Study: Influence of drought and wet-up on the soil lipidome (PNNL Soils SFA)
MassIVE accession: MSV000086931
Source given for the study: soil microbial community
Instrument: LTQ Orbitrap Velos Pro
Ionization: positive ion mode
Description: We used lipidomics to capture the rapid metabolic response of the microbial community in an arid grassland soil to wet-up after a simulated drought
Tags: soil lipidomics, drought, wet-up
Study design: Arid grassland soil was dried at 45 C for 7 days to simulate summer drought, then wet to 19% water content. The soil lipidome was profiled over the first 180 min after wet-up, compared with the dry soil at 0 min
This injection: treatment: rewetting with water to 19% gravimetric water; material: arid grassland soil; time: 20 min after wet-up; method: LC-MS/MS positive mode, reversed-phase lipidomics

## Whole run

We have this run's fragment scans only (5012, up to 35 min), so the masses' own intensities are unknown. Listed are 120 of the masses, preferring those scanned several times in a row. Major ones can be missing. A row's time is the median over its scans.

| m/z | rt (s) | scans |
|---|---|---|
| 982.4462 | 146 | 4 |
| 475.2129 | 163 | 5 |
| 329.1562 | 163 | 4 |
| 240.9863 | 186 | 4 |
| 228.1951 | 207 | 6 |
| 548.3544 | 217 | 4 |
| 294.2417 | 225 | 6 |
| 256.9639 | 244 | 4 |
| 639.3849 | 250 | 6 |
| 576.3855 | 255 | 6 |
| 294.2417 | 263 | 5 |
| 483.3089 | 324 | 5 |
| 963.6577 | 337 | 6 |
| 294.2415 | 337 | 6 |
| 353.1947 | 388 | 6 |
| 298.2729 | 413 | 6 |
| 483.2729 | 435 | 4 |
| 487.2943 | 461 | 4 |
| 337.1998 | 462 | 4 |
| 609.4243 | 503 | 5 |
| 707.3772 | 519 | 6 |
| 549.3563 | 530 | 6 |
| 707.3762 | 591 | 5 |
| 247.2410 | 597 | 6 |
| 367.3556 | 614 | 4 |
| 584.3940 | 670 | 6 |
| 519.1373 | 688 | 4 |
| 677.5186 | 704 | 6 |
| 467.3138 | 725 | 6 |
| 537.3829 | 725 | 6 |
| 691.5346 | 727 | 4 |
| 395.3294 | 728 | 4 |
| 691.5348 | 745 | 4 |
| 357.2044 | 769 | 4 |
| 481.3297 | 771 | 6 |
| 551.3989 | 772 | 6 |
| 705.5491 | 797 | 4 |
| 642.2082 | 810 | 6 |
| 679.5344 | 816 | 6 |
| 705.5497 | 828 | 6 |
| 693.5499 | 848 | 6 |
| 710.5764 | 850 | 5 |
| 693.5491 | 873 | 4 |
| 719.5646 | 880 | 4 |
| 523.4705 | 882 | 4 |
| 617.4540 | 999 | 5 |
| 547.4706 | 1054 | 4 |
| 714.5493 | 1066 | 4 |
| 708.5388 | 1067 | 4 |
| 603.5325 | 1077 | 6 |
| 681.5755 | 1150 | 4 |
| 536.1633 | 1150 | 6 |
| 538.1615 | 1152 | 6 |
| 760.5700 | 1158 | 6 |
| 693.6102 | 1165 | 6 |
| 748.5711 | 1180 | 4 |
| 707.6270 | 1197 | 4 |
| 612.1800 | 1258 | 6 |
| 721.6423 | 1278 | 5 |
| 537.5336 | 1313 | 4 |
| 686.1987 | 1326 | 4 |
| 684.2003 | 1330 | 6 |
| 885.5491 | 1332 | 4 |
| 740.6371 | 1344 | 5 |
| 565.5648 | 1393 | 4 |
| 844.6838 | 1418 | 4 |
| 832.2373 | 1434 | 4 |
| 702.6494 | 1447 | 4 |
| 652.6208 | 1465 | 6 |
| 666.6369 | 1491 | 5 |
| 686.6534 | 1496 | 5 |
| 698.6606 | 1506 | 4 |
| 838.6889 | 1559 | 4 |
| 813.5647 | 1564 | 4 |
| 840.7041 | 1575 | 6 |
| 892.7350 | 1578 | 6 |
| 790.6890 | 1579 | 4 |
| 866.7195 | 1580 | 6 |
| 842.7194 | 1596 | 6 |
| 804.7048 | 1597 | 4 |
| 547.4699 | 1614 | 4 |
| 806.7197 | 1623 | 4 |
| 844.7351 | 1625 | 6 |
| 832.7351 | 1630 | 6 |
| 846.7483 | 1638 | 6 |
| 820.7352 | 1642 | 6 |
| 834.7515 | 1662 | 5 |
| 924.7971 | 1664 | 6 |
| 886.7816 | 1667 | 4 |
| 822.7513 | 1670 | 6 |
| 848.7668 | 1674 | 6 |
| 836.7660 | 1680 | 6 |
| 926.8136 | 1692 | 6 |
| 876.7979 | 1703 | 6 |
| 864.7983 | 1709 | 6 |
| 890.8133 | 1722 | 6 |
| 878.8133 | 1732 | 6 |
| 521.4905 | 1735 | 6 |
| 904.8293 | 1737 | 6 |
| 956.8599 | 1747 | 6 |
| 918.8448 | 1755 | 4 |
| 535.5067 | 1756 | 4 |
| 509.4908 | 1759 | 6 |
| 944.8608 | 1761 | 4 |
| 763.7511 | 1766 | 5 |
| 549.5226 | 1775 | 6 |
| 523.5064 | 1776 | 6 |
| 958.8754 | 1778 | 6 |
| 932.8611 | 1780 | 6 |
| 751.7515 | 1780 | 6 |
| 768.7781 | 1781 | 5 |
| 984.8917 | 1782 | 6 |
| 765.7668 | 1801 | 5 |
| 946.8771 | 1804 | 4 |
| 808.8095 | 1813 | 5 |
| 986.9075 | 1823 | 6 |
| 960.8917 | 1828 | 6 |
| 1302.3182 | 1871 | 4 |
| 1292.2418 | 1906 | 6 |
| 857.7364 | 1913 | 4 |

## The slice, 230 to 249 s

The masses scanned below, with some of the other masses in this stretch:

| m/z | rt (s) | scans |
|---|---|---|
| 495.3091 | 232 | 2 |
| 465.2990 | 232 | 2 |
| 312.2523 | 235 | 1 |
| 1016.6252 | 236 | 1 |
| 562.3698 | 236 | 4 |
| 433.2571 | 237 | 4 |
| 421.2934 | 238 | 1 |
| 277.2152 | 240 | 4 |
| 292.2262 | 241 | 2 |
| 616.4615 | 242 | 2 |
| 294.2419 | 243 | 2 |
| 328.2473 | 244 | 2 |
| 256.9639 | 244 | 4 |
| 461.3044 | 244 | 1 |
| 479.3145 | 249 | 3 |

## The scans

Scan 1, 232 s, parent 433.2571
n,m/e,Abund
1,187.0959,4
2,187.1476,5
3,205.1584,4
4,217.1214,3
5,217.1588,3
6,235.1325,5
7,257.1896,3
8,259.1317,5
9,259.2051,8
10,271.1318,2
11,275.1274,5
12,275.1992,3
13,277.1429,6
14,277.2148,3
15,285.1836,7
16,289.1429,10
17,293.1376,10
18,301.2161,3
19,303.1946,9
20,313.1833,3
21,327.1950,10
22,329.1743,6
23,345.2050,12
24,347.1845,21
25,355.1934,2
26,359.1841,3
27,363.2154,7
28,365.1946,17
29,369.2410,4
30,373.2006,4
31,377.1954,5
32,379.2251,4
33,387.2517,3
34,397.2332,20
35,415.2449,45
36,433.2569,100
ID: C25H37O6+; most likely C25H36O6 as [M+H]+. No structure assigned. Estimated probability 0.91.
Fragment ions:
- 187.0959 C9H15O4+
- 187.1476 C14H19+
- 205.1584 C14H21O+
- 217.1214 C14H17O2+
- 217.1588 C15H21O+
- 235.1325 C14H19O3+ loss of C11H18O3
- 257.1896 C18H25O+ loss of C7H12O5
- 259.1317 C16H19O3+ loss of C9H18O3
- 259.2051 C18H27O+ loss of C7H10O5
- 271.1318 C17H19O3+ loss of C8H18O3
- 275.1274 C16H19O4+ loss of C9H18O2
- 275.1992 C18H27O2+ loss of C7H10O4
- 277.1429 C16H21O4+ loss of C9H16O2
- 277.2148 C18H29O2+ loss of C7H8O4
- 285.1836 C19H25O2+ loss of C6H12O4
- 289.1429 C17H21O4+ loss of C8H16O2
- 293.1376 C16H21O5+ loss of C9H16O
- 301.2161 C20H29O2+ loss of C5H8O4
- 303.1946 C19H27O3+ loss of C6H10O3
- 327.1950 C21H27O3+ loss of C4H10O3
- 329.1743 C20H25O4+ loss of C5H12O2
- 345.2050 C21H29O4+ loss of C4H8O2
- 347.1845 C20H27O5+ loss of C5H10O
- 359.1841 C21H27O5+ loss of C4H10O
- 363.2154 C21H31O5+ loss of C4H6O
- 365.1946 C20H29O6+ loss of C5H8
- 369.2410 C24H33O3+ loss of CH2O2 + H2O
- 373.2006 C22H29O5+ loss of C3H8O
- 377.1954 C21H29O6+ loss of C4H8
- 379.2251 C25H31O3+ loss of 3 H2O
- 387.2517 C24H35O4+ loss of CH2O2
- 415.2449 C25H35O5+ loss of H2O
- 433.2569 C25H37O6+ (precursor)
Structure candidates for C25H36O6 [M+H]+, most likely first:
- 0.36 Colupdox a, CC(C)=CCC12CC(C(C)(C)O)OC1=C(CC1OC1(C)C)C(O)=C(C(=O)C(C)C)C2=O
- 0.04 CC(C)=CCC12CC3C(CC(C(C)(C)OO)C3(C)C)(C(=O)C(C(=O)C(C)C)=C1O)C2=O
- 0.60 other

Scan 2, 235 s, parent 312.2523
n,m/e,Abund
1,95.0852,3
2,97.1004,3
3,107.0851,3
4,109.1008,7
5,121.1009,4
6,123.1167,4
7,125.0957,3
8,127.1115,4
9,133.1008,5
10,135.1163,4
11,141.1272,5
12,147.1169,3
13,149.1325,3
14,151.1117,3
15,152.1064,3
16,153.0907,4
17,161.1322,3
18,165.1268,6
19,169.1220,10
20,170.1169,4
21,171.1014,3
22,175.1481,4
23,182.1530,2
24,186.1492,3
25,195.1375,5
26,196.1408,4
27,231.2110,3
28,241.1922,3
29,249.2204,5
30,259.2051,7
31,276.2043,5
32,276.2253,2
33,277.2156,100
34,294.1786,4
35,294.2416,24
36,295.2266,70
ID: Composition C18H34NO3+; not identified further. Estimated probability 1.00.
Fragment ions:
- 109.1008 C8H13+
- 121.1009 C9H13+ loss of C9H21NO3
- 123.1167 C9H15+ loss of C9H19NO3
- 133.1008 C10H13+
- 135.1163 C10H15+ loss of C8H19NO3
- 141.1272 C9H17O+ loss of C9H17NO2
- 165.1268 C11H17O+ loss of C7H17NO2
- 169.1220 C10H17O2+ loss of C8H17NO
- 170.1169 C9H16NO2+ loss of C9H18O
- 195.1375 C12H19O2+ loss of C6H15NO
- 249.2204 C17H29O+ loss of CH5NO2
- 259.2051 C18H27O+ loss of 2 H2O + NH3
- 277.2156 C18H29O2+ loss of H2O + NH3
- 294.2416 C18H32NO2+ loss of H2O
- 295.2266 C18H31O3+ loss of NH3

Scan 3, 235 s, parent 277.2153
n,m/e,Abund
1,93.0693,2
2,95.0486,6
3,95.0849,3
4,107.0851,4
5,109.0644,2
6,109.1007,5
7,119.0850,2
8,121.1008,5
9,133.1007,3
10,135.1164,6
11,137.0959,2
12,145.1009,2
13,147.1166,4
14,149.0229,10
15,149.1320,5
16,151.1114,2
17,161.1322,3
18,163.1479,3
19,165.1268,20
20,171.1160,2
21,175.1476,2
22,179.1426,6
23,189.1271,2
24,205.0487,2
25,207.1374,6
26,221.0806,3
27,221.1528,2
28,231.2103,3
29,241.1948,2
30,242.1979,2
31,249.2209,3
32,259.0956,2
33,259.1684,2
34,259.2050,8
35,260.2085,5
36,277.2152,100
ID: Composition C18H29O2+; not identified further. Estimated probability 1.00.
Fragment ions:
- 93.0693 C7H9+ loss of C11H20O2
- 95.0486 C6H7O+ loss of C12H22O
- 95.0849 C7H11+ loss of C11H18O2
- 107.0851 C8H11+ loss of C10H18O2
- 109.0644 C7H9O+ loss of C11H20O
- 109.1007 C8H13+ loss of C10H16O2
- 119.0850 C9H11+ loss of C9H18O2
- 121.1008 C9H13+ loss of C9H16O2
- 133.1007 C10H13+ loss of C8H16O2
- 135.1164 C10H15+ loss of C8H14O2
- 137.0959 C9H13O+ loss of C9H16O
- 145.1009 C11H13+ loss of C7H16O2
- 147.1166 C11H15+ loss of C7H14O2
- 149.1320 C11H17+ loss of C7H12O2
- 151.1114 C10H15O+ loss of C8H14O
- 161.1322 C12H17+ loss of C6H12O2
- 163.1479 C12H19+ loss of C6H10O2
- 165.1268 C11H17O+ loss of C7H12O
- 175.1476 C13H19+ loss of C5H10O2
- 179.1426 C12H19O+ loss of C6H10O
- 189.1271 C13H17O+ loss of C5H12O
- 207.1374 C13H19O2+ loss of C5H10
- 221.1528 C14H21O2+ loss of C4H8
- 231.2103 C17H27+ loss of CH2O2
- 241.1948 C18H25+ loss of 2 H2O
- 249.2209 C17H29O+ loss of CO
- 259.2050 C18H27O+ loss of H2O
- 277.2152 C18H29O2+ (precursor)

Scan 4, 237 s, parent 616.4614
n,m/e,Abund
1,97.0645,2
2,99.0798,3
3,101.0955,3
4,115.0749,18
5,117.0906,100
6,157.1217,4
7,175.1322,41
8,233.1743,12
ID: [M+NH4]+ of C30H62O11: PPG (10), CC(O)COC(C)COC(C)COC(C)COC(C)COC(C)COC(C)COC(C)COC(C)COC(C)CO, or an isomer much like it. Estimated probability 0.95. Likely class: Organooxygen compounds.
Fragment ions:
- 115.0749 C6H11O2+
- 117.0906 C6H13O2+
- 157.1217 C9H17O2+
- 175.1322 C9H19O3+
- 233.1743 C12H25O4+
Structure candidates for C30H62O11 [M+NH4]+, most likely first:
- 0.48 PPG (10), CC(O)COC(C)COC(C)COC(C)COC(C)COC(C)COC(C)COC(C)COC(C)COC(C)CO
- 0.10 CC(O)COC(C)COC(C)COC(C)COC(C)COCC(C)OCC(C)OCC(C)OCC(C)OCC(C)O
- 0.42 other

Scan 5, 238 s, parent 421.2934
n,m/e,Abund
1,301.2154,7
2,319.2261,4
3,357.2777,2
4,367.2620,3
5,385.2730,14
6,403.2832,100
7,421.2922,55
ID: Composition C25H41O5+; not identified further. Estimated probability 0.97.
Fragment ions:
- 301.2154 C20H29O2+ loss of C5H12O3
- 385.2730 C25H37O3+ loss of 2 H2O
- 403.2832 C25H39O4+ loss of H2O
- 421.2922 C25H41O5+ (precursor)

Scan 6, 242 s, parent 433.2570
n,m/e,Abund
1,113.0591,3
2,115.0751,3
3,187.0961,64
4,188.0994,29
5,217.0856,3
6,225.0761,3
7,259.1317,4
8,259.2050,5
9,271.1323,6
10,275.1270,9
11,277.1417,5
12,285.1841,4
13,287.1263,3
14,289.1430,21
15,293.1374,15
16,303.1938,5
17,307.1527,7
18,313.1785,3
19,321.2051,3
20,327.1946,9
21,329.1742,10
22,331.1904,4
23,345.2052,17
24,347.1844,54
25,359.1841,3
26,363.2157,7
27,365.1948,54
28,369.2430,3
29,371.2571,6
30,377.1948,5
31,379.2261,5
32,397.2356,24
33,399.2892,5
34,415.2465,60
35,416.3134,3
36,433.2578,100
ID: Composition C25H37O6+; not identified further. Estimated probability 1.00.
Fragment ions:
- 113.0591 C6H9O2+
- 115.0751 C6H11O2+
- 187.0961 C9H15O4+
- 217.0856 C13H13O3+
- 259.1317 C16H19O3+ loss of C9H18O3
- 259.2050 C18H27O+ loss of C7H10O5
- 271.1323 C17H19O3+ loss of C8H18O3
- 275.1270 C16H19O4+ loss of C9H18O2
- 277.1417 C16H21O4+ loss of C9H16O2
- 285.1841 C19H25O2+ loss of C6H12O4
- 287.1263 C17H19O4+ loss of C8H18O2
- 289.1430 C17H21O4+ loss of C8H16O2
- 293.1374 C16H21O5+ loss of C9H16O
- 303.1938 C19H27O3+ loss of C6H10O3
- 307.1527 C17H23O5+ loss of C8H14O
- 313.1785 C20H25O3+ loss of C5H12O3
- 321.2051 C19H29O4+ loss of C6H8O2
- 327.1946 C21H27O3+ loss of C4H10O3
- 329.1742 C20H25O4+ loss of C5H12O2
- 331.1904 C20H27O4+ loss of C5H10O2
- 345.2052 C21H29O4+ loss of C4H8O2
- 347.1844 C20H27O5+ loss of C5H10O
- 359.1841 C21H27O5+ loss of C4H10O
- 363.2157 C21H31O5+ loss of C4H6O
- 365.1948 C20H29O6+ loss of C5H8
- 371.2571 C24H35O3+ loss of CH2O3
- 377.1948 C21H29O6+ loss of C4H8
- 379.2261 C25H31O3+ loss of 3 H2O
- 397.2356 C25H33O4+ loss of 2 H2O
- 415.2465 C25H35O5+ loss of H2O
- 433.2578 C25H37O6+ (precursor)

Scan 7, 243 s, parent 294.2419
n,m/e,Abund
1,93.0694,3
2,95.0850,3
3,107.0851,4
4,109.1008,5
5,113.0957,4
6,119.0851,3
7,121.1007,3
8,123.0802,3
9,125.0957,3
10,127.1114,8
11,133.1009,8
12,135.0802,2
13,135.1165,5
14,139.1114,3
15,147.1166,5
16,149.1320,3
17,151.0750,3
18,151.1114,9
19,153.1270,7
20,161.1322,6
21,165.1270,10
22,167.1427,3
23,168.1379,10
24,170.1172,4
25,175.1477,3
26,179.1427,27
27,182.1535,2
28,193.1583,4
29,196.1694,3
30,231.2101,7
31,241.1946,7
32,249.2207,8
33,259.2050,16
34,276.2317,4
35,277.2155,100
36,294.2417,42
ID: Composition C18H32NO2+; not identified further. Estimated probability 1.00.
Fragment ions:
- 109.1008 C8H13+ loss of C10H19NO2
- 127.1114 C8H15O+ loss of C10H17NO
- 133.1009 C10H13+ loss of C8H19NO2
- 135.1165 C10H15+ loss of C8H17NO2
- 147.1166 C11H15+ loss of C7H17NO2
- 151.1114 C10H15O+ loss of C8H17NO
- 153.1270 C10H17O+ loss of C8H15NO
- 161.1322 C12H17+ loss of C6H15NO2
- 165.1270 C11H17O+ loss of C7H15NO
- 168.1379 C10H18NO+ loss of C8H14O
- 170.1172 C9H16NO2+ loss of C9H16
- 179.1427 C12H19O+ loss of C6H13NO
- 231.2101 C17H27+ loss of CH5NO2
- 241.1946 C18H25+ loss of 2 H2O + NH3
- 249.2207 C17H29O+ loss of CH3NO
- 259.2050 C18H27O+ loss of H2O + NH3
- 276.2317 C18H30NO+ loss of H2O
- 277.2155 C18H29O2+ loss of NH3
- 294.2417 C18H32NO2+ (precursor)

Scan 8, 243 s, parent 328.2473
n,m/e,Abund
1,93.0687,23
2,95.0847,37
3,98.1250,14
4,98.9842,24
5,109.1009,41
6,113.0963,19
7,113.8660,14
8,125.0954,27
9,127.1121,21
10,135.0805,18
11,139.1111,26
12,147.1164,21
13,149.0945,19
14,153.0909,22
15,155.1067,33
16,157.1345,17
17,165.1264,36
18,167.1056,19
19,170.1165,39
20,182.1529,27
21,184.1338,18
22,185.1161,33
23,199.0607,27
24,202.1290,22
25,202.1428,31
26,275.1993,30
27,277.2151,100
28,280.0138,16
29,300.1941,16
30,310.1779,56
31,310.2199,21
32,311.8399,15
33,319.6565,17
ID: Tentative composition C18H34NO4+. Estimated probability 0.57.
Fragment ions:
- 93.0687 C7H9+
- 95.0847 C7H11+
- 109.1009 C8H13+
- 113.0963 C7H13O+
- 125.0954 C8H13O+
- 127.1121 C8H15O+
- 135.0805 C9H11O+
- 139.1111 C9H15O+ loss of C9H19NO3
- 147.1164 C11H15+
- 153.0909 C9H13O2+ loss of C9H21NO2
- 155.1067 C9H15O2+ loss of C9H19NO2
- 165.1264 C11H17O+ loss of C7H17NO3
- 167.1056 C10H15O2+ loss of C8H19NO2
- 170.1165 C9H16NO2+ loss of C9H18O2
- 182.1529 C11H20NO+ loss of C7H14O3
- 185.1161 C10H17O3+ loss of C8H17NO
- 202.1428 C10H20NO3+ loss of C8H14O
- 275.1993 C18H27O2+ loss of 2 H2O + NH3

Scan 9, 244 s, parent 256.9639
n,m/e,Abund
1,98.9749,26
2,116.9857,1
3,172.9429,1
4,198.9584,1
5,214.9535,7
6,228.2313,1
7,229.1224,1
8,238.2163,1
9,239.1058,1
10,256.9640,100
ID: Likely inorganic or metal-containing ion. Estimated probability 0.80.

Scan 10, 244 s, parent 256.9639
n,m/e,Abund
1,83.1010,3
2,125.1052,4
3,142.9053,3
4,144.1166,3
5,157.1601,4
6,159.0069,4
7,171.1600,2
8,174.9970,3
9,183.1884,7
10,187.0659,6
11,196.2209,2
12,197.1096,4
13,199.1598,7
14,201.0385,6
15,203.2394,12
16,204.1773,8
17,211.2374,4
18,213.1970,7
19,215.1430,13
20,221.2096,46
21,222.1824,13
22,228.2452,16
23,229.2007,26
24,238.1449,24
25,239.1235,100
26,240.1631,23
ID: Likely inorganic or metal-containing ion. This scan alone may not settle the call. Estimated probability 0.78.

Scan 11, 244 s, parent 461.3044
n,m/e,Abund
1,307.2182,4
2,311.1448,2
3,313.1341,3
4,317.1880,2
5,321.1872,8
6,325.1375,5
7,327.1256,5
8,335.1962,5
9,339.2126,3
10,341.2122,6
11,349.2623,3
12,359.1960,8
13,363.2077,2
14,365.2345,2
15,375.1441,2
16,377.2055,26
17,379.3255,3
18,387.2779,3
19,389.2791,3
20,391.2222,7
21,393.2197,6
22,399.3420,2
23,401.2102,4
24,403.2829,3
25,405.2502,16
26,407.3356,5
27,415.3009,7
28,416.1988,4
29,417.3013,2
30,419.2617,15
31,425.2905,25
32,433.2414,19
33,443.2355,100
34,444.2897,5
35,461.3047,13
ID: Tentative composition C31H41O3+. May be an in-source fragment. Some main peaks are unassigned, so the spectrum may be mixed.

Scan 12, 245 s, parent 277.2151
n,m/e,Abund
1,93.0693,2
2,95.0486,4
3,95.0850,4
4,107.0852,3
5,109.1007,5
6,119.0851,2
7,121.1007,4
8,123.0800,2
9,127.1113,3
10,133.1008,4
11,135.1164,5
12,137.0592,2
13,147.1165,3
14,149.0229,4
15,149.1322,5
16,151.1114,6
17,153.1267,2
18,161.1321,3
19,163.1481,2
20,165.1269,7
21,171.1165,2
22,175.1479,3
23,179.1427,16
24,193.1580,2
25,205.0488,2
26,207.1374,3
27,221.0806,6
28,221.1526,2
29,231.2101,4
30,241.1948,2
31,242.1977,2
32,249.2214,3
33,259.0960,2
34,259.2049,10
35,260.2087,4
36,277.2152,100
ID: Composition C18H29O2+; not identified further. This ion alone may not settle the call. Estimated probability 0.95.
Fragment ions:
- 93.0693 C7H9+ loss of C11H20O2
- 95.0486 C6H7O+ loss of C12H22O
- 95.0850 C7H11+ loss of C11H18O2
- 107.0852 C8H11+ loss of C10H18O2
- 109.1007 C8H13+ loss of C10H16O2
- 119.0851 C9H11+ loss of C9H18O2
- 121.1007 C9H13+ loss of C9H16O2
- 123.0800 C8H11O+ loss of C10H18O
- 127.1113 C8H15O+ loss of C10H14O
- 133.1008 C10H13+ loss of C8H16O2
- 135.1164 C10H15+ loss of C8H14O2
- 137.0592 C8H9O2+ loss of C10H20
- 147.1165 C11H15+ loss of C7H14O2
- 149.1322 C11H17+ loss of C7H12O2
- 151.1114 C10H15O+ loss of C8H14O
- 153.1267 C10H17O+ loss of C8H12O
- 161.1321 C12H17+ loss of C6H12O2
- 163.1481 C12H19+ loss of C6H10O2
- 165.1269 C11H17O+ loss of C7H12O
- 175.1479 C13H19+ loss of C5H10O2
- 179.1427 C12H19O+ loss of C6H10O
- 193.1580 C13H21O+ loss of C5H8O
- 207.1374 C13H19O2+ loss of C5H10
- 221.1526 C14H21O2+ loss of C4H8
- 231.2101 C17H27+ loss of CH2O2
- 241.1948 C18H25+ loss of 2 H2O
- 249.2214 C17H29O+ loss of CO
- 259.2049 C18H27O+ loss of H2O
- 277.2152 C18H29O2+ (precursor)

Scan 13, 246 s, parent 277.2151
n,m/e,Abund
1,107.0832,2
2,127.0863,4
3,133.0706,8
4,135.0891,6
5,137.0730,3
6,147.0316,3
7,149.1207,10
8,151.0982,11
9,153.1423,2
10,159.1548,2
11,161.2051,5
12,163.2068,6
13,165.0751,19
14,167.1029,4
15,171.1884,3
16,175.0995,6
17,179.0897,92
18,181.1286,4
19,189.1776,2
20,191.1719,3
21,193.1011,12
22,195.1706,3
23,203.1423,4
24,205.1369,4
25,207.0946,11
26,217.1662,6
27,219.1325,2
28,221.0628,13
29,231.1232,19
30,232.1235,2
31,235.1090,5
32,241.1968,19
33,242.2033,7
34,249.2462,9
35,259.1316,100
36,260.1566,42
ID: Composition C18H29O2+; not identified further. This scan alone may not settle the call. Some main peaks are unassigned, so the spectrum may be mixed.

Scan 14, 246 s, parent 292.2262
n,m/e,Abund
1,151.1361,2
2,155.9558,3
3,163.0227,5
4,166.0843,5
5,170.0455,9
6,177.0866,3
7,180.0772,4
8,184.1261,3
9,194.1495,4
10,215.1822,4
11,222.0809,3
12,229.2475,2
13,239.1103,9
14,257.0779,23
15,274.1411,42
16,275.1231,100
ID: Tentative composition C18H30NO2+. Some main peaks are unassigned, so the spectrum may be mixed.

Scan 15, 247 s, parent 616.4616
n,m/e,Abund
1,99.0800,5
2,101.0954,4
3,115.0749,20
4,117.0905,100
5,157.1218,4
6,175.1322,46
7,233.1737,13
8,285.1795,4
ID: [M+NH4]+ of C30H62O11: PPG (10), CC(O)COC(C)COC(C)COC(C)COC(C)COC(C)COC(C)COC(C)COC(C)COC(C)CO, or an isomer much like it. Estimated probability 0.93. Likely class: Organooxygen compounds.
Fragment ions:
- 99.0800 C6H11O+
- 115.0749 C6H11O2+
- 117.0905 C6H13O2+
- 175.1322 C9H19O3+
- 233.1737 C12H25O4+
Structure candidates for C30H62O11 [M+NH4]+, most likely first:
- 0.47 PPG (10), CC(O)COC(C)COC(C)COC(C)COC(C)COC(C)COC(C)COC(C)COC(C)COC(C)CO
- 0.10 CC(O)COC(C)COC(C)COC(C)COC(C)COCC(C)OCC(C)OCC(C)OCC(C)OCC(C)O
- 0.43 other

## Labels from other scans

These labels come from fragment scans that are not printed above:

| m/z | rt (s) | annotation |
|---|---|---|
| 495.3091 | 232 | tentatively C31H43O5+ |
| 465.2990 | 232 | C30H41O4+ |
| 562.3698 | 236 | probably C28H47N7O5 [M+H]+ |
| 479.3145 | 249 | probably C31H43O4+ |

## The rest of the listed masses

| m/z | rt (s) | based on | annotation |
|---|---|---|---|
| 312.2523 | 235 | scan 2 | C18H34NO3+ |
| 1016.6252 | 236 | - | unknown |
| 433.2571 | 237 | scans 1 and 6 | probably C25H36O6 [M+H]+ |
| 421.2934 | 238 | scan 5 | C25H41O5+ |
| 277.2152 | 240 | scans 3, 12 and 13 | C18H29O2+ |
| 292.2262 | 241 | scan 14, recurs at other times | tentatively C18H30NO2+ (the spectrum may be mixed) (perhaps background, or a peak's tail) |
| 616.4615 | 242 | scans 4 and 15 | PPG (10) or an isomer, C30H62O11 [M+NH4]+, usually a lab contaminant |
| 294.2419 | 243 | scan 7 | C18H32NO2+ |
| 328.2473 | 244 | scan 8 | tentatively C18H34NO4+ |
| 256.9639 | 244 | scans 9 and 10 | probably an inorganic or metal-containing ion |
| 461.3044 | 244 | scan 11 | tentatively C31H41O3+ (the spectrum may be mixed) |